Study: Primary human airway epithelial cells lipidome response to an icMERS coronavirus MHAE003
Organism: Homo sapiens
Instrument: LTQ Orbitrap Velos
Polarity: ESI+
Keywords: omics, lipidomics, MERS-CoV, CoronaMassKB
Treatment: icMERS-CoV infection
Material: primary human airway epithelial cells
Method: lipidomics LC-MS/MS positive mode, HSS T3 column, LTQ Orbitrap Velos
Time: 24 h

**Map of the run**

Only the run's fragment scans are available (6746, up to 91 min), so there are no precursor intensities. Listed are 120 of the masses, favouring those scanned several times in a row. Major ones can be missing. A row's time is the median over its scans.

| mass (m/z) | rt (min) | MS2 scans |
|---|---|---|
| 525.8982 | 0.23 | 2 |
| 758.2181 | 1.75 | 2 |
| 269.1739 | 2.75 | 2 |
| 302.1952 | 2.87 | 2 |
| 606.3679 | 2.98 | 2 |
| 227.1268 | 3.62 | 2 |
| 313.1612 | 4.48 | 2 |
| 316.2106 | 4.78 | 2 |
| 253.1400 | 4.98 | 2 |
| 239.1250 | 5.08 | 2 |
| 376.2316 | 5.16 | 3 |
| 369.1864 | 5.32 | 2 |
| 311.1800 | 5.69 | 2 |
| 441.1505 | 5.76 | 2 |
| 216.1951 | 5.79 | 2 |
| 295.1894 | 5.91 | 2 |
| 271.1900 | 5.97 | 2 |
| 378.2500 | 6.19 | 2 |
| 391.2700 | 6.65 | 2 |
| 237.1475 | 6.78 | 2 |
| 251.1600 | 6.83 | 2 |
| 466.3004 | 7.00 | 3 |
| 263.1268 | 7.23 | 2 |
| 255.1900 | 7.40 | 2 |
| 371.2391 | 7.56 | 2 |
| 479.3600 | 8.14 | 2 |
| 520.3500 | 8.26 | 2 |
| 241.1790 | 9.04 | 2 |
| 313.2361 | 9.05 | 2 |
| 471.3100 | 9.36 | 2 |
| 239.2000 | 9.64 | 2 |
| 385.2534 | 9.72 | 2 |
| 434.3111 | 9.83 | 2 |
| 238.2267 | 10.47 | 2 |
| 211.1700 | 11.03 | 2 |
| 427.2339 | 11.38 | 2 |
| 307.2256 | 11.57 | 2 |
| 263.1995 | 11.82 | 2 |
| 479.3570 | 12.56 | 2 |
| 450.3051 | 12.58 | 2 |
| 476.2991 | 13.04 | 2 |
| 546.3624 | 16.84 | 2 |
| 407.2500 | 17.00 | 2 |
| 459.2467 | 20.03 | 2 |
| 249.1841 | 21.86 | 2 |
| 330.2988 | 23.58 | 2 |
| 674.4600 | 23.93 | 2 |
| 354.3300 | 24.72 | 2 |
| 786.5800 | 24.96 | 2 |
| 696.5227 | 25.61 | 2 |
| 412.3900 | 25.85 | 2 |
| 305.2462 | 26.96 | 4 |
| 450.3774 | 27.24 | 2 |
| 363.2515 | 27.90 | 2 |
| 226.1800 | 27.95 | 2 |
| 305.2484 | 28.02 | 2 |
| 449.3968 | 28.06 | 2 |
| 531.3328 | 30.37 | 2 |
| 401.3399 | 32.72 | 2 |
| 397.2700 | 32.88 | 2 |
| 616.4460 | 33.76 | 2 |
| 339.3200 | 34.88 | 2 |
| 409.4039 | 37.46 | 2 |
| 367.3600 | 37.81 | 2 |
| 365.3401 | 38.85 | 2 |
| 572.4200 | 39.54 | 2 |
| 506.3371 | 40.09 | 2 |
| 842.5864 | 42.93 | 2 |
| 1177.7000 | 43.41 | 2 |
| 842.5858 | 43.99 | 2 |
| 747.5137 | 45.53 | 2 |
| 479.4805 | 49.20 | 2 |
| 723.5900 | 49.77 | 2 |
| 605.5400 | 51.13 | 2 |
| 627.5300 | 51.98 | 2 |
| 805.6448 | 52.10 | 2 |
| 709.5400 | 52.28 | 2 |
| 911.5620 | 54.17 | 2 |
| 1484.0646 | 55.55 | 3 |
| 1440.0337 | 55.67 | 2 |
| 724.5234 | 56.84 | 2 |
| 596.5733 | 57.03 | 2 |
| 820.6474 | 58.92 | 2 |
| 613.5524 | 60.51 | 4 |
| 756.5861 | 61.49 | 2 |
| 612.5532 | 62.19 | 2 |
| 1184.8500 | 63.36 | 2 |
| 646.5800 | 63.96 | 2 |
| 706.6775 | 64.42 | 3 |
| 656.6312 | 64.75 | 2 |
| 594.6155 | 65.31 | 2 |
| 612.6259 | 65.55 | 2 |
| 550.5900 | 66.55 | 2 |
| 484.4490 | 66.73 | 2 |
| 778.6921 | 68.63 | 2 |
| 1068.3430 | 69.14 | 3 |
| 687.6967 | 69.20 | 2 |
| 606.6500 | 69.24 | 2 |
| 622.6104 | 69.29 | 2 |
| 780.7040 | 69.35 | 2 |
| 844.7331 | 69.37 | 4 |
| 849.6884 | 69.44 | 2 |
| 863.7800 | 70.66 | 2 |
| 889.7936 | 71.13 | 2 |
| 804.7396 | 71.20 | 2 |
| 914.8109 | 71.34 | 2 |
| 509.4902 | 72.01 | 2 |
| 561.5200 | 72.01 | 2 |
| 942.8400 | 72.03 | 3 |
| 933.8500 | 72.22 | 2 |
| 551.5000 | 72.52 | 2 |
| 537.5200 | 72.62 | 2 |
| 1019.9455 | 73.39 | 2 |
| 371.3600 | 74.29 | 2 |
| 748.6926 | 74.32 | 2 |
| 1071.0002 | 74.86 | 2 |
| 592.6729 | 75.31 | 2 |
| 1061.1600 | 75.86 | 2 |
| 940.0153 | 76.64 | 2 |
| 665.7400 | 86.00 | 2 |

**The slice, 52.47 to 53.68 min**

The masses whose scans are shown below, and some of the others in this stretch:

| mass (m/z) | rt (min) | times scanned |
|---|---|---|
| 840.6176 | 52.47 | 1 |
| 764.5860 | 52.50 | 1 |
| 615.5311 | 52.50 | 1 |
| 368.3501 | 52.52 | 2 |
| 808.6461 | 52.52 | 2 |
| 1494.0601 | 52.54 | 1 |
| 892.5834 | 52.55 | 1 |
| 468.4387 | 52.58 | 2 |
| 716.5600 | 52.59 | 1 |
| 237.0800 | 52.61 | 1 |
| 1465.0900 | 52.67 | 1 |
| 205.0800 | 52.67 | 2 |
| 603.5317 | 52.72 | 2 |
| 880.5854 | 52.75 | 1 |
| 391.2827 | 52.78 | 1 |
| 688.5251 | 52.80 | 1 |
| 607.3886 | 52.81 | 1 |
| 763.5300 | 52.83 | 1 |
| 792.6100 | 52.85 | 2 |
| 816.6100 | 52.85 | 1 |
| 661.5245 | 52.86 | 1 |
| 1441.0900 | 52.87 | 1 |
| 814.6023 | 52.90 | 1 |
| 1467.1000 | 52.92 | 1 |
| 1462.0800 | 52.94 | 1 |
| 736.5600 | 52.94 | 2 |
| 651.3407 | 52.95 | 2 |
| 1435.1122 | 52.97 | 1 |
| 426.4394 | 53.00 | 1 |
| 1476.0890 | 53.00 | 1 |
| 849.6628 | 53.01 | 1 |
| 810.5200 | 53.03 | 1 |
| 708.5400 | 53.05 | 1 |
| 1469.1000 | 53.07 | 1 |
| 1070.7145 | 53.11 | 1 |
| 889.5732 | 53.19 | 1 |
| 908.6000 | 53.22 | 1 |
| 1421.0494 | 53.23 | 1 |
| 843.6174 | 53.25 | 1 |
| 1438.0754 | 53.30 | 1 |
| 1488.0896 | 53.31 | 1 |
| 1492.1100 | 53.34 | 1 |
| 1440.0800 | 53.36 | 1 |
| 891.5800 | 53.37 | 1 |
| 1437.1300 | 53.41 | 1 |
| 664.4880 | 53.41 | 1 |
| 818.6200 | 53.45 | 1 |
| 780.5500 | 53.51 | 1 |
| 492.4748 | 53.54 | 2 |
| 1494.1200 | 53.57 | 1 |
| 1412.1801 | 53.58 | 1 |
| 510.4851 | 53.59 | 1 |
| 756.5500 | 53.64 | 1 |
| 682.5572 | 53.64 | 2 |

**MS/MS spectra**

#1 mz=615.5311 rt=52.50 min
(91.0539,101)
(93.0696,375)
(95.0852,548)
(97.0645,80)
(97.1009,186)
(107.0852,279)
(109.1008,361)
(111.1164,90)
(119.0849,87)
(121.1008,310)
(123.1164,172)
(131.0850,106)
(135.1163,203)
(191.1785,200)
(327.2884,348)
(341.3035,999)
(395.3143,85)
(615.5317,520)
Tentative composition C40H71O4+. Likely class: Glycerolipids.
Peak formulas, by exact mass:
91.0539 = C7H7+
93.0696 = C7H9+
95.0852 = C7H11+
97.0645 = C6H9O+
97.1009 = C7H13+
107.0852 = C8H11+
109.1008 = C8H13+
111.1164 = C8H15+
119.0849 = C9H11+
121.1008 = C9H13+
123.1164 = C9H15+
131.0850 = C10H11+
135.1163 = C10H15+
191.1785 = C14H23+
327.2884 = C20H39O3+
341.3035 = C21H41O3+
395.3143 = C24H43O4+
615.5317 = C40H71O4+ (precursor)

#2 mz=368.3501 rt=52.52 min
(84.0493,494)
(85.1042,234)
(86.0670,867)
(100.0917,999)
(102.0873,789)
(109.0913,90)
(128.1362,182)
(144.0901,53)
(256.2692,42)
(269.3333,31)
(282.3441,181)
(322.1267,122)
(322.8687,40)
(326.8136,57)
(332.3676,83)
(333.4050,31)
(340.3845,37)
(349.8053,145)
The ion is C23H46NO2+. This scan alone may not settle the call.

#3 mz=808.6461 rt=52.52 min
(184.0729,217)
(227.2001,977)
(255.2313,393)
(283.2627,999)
Likely CCCCCCCCCCCCCCCC(=O)OCCOCCOCCOCCOCCOCCOCCOCCOC(=O)CCCCCCCCCCC or a close isomer (C44H86O11, [M+NH4]+).
Peak formulas, by exact mass:
227.2001 = C14H27O2+
255.2313 = C16H31O2+
283.2627 = C18H35O2+

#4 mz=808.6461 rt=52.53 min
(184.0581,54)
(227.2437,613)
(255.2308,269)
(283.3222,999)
The ion is C44H90NO11+. This scan alone may not settle the call.
Peak formulas, by exact mass:
255.2308 = C16H31O2+

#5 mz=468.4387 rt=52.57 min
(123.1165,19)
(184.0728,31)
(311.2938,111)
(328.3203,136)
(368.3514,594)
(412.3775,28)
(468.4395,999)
Likely CCCCCCCCCCCCCCCCCC(=O)OCCN1C(C)(C)CC(O)CC1(C)C or a close isomer (C29H57NO3, [M+H]+).
Peak formulas, by exact mass:
311.2938 = C20H39O2+
328.3203 = C20H42NO2+
368.3514 = C23H46NO2+
412.3775 = C25H50NO3+ (loss of C4H8)
468.4395 = C29H58NO3+ (precursor)

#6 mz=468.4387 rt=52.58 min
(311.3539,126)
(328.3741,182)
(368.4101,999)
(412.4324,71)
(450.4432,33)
The ion is C29H58NO3+. This scan alone may not settle the call.

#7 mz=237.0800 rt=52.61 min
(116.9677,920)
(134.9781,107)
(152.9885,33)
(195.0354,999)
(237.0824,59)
Reads as inorganic or metal-containing ion.

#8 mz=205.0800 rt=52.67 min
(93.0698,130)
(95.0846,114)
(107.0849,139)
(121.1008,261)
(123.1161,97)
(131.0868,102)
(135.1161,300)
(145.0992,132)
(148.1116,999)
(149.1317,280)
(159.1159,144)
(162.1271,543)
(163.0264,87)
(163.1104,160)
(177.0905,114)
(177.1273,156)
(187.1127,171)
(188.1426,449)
Low-mass fragments fit 93.0698 C7H9+.

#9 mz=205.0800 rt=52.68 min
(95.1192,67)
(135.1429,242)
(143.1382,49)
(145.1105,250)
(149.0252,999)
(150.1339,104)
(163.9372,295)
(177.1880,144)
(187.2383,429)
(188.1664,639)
Tentative composition C6H10N6NaO+. Some main peaks are unassigned, so the spectrum may be mixed.

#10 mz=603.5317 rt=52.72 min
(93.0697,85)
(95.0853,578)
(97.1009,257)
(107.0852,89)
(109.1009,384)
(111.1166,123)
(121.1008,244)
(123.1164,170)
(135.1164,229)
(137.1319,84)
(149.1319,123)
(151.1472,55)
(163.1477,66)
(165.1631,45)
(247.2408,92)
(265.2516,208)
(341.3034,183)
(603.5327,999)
C39H71O4+; most likely C39H72O5 as [M+H-H2O]+. No structure assigned.
Peak formulas, by exact mass:
93.0697 = C7H9+
95.0853 = C7H11+
97.1009 = C7H13+
107.0852 = C8H11+
109.1009 = C8H13+
111.1166 = C8H15+
121.1008 = C9H13+
123.1164 = C9H15+
135.1164 = C10H15+
137.1319 = C10H17+
149.1319 = C11H17+
151.1472 = C11H19+
163.1477 = C12H19+
165.1631 = C12H21+
247.2408 = C18H31+
265.2516 = C18H33O+
341.3034 = C21H41O3+
603.5327 = C39H71O4+ (precursor)

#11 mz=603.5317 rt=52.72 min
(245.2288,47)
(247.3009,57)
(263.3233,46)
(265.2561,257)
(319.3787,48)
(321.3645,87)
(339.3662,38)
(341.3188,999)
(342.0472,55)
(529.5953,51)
Tentative composition C39H71O4+.
Peak formulas, by exact mass:
341.3188 = C25H41+

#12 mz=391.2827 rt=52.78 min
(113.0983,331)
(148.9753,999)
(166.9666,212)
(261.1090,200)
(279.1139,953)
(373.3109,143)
Tentative composition C24H39O4+. This scan alone may not settle the call. Some main peaks are unassigned, so the spectrum may be mixed.

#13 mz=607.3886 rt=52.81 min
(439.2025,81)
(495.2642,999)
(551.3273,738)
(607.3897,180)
Tentative composition C38H56O4P+.
Candidates for C38H55O4P [M+H]+, with the chance of each:
CC(C)(C)c1ccc(OP(=O)(Oc2ccc(C(C)(C)C)cc2C(C)(C)C)Oc2ccc(C(C)(C)C)cc2C(C)(C)C)cc1 (in silico) (14%)
other (86%)
Peak formulas, by exact mass:
439.2025 = C26H32O4P+
495.2642 = C30H40O4P+
551.3273 = C34H48O4P+ (loss of C4H8)
607.3897 = C38H56O4P+ (precursor)

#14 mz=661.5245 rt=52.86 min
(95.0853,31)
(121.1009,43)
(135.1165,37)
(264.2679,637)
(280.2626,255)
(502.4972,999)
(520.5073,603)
Likely the lipid PE-Cer 34:1;O2 (C36H73N2O6P, [M+H]+).
Peak formulas, by exact mass:
121.1009 = C9H13+
264.2679 = C18H34N+
280.2626 = C18H34NO+
502.4972 = C34H64NO+
520.5073 = C34H66NO2+

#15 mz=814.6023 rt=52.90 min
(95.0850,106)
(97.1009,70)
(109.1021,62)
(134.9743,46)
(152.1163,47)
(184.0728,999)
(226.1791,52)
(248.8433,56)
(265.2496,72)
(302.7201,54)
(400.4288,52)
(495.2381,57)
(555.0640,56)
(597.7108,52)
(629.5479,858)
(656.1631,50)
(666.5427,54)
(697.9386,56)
Low-mass fragments fit 97.1009 C7H13+, 95.0850 C7H11+.

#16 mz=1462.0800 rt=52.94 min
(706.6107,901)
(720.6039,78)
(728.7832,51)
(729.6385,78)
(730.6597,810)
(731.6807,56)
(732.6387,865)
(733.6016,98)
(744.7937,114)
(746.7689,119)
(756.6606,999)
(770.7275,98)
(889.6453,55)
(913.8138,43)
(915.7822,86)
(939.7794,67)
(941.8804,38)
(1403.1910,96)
Tentative composition C78H156N2NaO16P2+. Another ion of the same compound would help confirm this. Some main peaks are unassigned, so the spectrum may be mixed.

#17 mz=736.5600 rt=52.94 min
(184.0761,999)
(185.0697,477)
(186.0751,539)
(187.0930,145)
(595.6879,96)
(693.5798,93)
Tentative composition C43H79NO6P+.

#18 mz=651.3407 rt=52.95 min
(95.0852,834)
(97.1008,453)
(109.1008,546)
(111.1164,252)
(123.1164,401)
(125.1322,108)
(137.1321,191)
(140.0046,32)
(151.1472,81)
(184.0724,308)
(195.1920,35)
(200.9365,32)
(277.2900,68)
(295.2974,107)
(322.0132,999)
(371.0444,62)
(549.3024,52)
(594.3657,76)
Low-mass fragments fit 151.1472 C11H19+, 137.1321 C10H17+, 125.1322 C9H17+, 123.1164 C9H15+, 111.1164 C8H15+, 109.1008 C8H13+, 97.1008 C7H13+, 95.0852 C7H11+.

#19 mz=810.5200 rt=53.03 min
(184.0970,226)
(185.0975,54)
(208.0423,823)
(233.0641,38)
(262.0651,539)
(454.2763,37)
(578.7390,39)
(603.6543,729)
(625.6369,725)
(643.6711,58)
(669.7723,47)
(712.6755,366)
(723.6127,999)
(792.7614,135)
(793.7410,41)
Tentative composition C42H78NNaO10P+. Another ion of the same compound would help confirm this. Some main peaks are unassigned, so the spectrum may be mixed.

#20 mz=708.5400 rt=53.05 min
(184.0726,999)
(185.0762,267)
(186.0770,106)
Tentative composition C38H77NO8P+. The selected precursor is its M+2 isotope peak.

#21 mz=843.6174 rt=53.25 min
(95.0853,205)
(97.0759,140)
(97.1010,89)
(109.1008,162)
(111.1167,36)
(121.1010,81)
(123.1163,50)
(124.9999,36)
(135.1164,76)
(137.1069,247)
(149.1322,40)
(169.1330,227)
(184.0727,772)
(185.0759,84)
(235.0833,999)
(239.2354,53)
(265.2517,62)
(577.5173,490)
Low-mass fragments fit 137.1069 C8H13N2+, 135.1164 C10H15+, 121.1010 C9H13+, 109.1008 C8H13+, 97.1010 C7H13+, 97.0759 C5H9N2+, 95.0853 C7H11+.

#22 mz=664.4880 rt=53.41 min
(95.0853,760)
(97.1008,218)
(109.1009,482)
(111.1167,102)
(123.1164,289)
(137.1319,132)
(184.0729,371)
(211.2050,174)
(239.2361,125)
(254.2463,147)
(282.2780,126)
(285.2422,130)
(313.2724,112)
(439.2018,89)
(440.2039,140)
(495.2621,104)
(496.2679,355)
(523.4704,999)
The ion is C35H71NO8P+. Likely class: Glycerophospholipids.
Peak formulas, by exact mass:
95.0853 = C7H11+
97.1008 = C7H13+
109.1009 = C8H13+
111.1167 = C8H15+
123.1164 = C9H15+
137.1319 = C10H17+
184.0729 = C5H15NO4P+
211.2050 = C14H27O+
239.2361 = C16H31O+
254.2463 = C16H32NO+
282.2780 = C18H36NO+
285.2422 = C17H33O3+
313.2724 = C19H37O3+
523.4704 = C33H63O4+

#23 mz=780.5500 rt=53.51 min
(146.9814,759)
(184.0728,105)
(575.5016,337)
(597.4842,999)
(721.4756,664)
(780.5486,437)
C42H80NNaO8P+; most likely C42H80NO8P as [M+Na]+. No structure assigned. Likely class: Glycerophospholipids.
Peak formulas, by exact mass:
146.9814 = C2H5NaO4P+
721.4756 = C39H71NaO8P+ (loss of C3H9N)
780.5486 = C42H80NNaO8P+ (precursor)

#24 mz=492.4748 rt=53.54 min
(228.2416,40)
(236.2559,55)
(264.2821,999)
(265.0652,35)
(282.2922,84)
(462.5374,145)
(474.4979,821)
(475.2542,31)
The ion is C32H62NO2+. This scan alone may not settle the call.

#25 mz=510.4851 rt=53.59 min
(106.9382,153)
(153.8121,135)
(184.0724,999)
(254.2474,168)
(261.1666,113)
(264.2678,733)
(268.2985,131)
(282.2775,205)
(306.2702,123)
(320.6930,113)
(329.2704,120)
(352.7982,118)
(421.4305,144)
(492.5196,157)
Fragments are those of a ceramide. Mass fits Cer 18:1;O2/14:0, C32H63NO3, as [M+H]+. Double-bond positions are not determined.
Peak formulas, by exact mass:
254.2474 = C16H32NO+
264.2678 = C18H34N+
268.2985 = C18H38N+
282.2775 = C18H36NO+

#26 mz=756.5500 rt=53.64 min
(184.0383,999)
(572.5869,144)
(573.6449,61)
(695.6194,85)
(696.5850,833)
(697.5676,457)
Tentative composition C42H79NO8P+. This scan alone may not settle the call.

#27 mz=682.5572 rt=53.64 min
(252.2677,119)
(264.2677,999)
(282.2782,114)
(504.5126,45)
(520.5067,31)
Tentatively the lipid HexCer 34:1;O2 (C40H77NO8, [M+H-H2O]+).
Peak formulas, by exact mass:
252.2677 = C17H34N+
264.2677 = C18H34N+
282.2782 = C18H36NO+
504.5126 = C34H66NO+

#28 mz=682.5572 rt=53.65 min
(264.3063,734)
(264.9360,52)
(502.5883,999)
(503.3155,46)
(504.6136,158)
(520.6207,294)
Reads as inorganic or metal-containing ion.

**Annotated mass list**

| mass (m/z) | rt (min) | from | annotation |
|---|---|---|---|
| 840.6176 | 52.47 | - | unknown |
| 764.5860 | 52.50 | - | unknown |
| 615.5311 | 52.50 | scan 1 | tentatively C40H71O4+ |
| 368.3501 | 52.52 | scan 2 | probably C23H46NO2+ |
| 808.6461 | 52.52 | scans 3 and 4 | likely CCCCCCCCCCCCCCCC(=O)OCCOCCOCCOCCOCCOCCOCCOCCOC(=O)CCCCCCCCCCC or an isomer, C44H86O11 [M+NH4]+, usually a lab contaminant |
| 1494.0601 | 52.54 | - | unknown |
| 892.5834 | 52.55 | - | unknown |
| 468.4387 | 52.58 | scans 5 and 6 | likely CCCCCCCCCCCCCCCCCC(=O)OCCN1C(C)(C)CC(O)CC1(C)C or an isomer, C29H57NO3 [M+H]+, usually a lab contaminant |
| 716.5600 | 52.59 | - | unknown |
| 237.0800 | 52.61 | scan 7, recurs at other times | probably an inorganic or metal-containing ion (perhaps background, or a peak's tail) |
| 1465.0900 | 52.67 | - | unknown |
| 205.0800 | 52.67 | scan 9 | tentatively C6H10N6NaO+ (the spectrum may be mixed) |
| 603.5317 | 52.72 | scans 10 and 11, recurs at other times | probably C39H72O5 [M+H-H2O]+ (perhaps background, or a peak's tail) |
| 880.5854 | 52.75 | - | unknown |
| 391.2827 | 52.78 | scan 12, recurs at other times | tentatively C24H39O4+ (the spectrum may be mixed) (perhaps background, or a peak's tail) |
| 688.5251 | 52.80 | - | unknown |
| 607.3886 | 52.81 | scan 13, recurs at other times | tentatively C38H56O4P+ (perhaps background, or a peak's tail) |
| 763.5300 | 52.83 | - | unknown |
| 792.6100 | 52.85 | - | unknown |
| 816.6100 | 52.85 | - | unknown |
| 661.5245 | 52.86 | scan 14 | likely PE-Cer 34:1;O2, C36H73N2O6P [M+H]+ |
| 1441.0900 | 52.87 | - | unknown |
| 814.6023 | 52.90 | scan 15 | unknown |
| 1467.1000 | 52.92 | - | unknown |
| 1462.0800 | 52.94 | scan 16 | tentatively C78H156N2NaO16P2+ (the spectrum may be mixed) |
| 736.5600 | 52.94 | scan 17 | tentatively C43H79NO6P+ |
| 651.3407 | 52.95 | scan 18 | unknown |
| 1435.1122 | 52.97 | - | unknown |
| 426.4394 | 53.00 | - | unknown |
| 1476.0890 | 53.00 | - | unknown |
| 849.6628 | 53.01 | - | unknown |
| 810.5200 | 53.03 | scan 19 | tentatively C42H78NNaO10P+ (the spectrum may be mixed) |
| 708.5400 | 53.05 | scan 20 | perhaps an isotope peak of C38H77NO8P+ |
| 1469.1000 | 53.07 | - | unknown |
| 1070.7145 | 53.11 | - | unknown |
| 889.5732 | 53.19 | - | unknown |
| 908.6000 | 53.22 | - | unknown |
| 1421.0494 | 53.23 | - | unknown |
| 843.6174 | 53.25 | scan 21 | unknown |
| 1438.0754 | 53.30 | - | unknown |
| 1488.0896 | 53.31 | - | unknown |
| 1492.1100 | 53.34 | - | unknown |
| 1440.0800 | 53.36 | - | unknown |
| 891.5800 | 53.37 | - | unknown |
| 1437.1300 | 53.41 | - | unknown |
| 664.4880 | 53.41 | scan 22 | C35H71NO8P+ |
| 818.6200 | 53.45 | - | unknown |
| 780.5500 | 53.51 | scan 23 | probably C42H80NO8P [M+Na]+ |
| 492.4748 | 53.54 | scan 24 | probably C32H62NO2+ |
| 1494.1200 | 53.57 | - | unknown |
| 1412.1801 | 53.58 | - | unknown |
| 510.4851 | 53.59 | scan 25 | Cer 18:1;O2/14:0, C32H63NO3 [M+H]+ |
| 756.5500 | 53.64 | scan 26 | tentatively C42H79NO8P+ |
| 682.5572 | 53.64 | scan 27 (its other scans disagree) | tentatively HexCer 34:1;O2, C40H77NO8 [M+H-H2O]+ |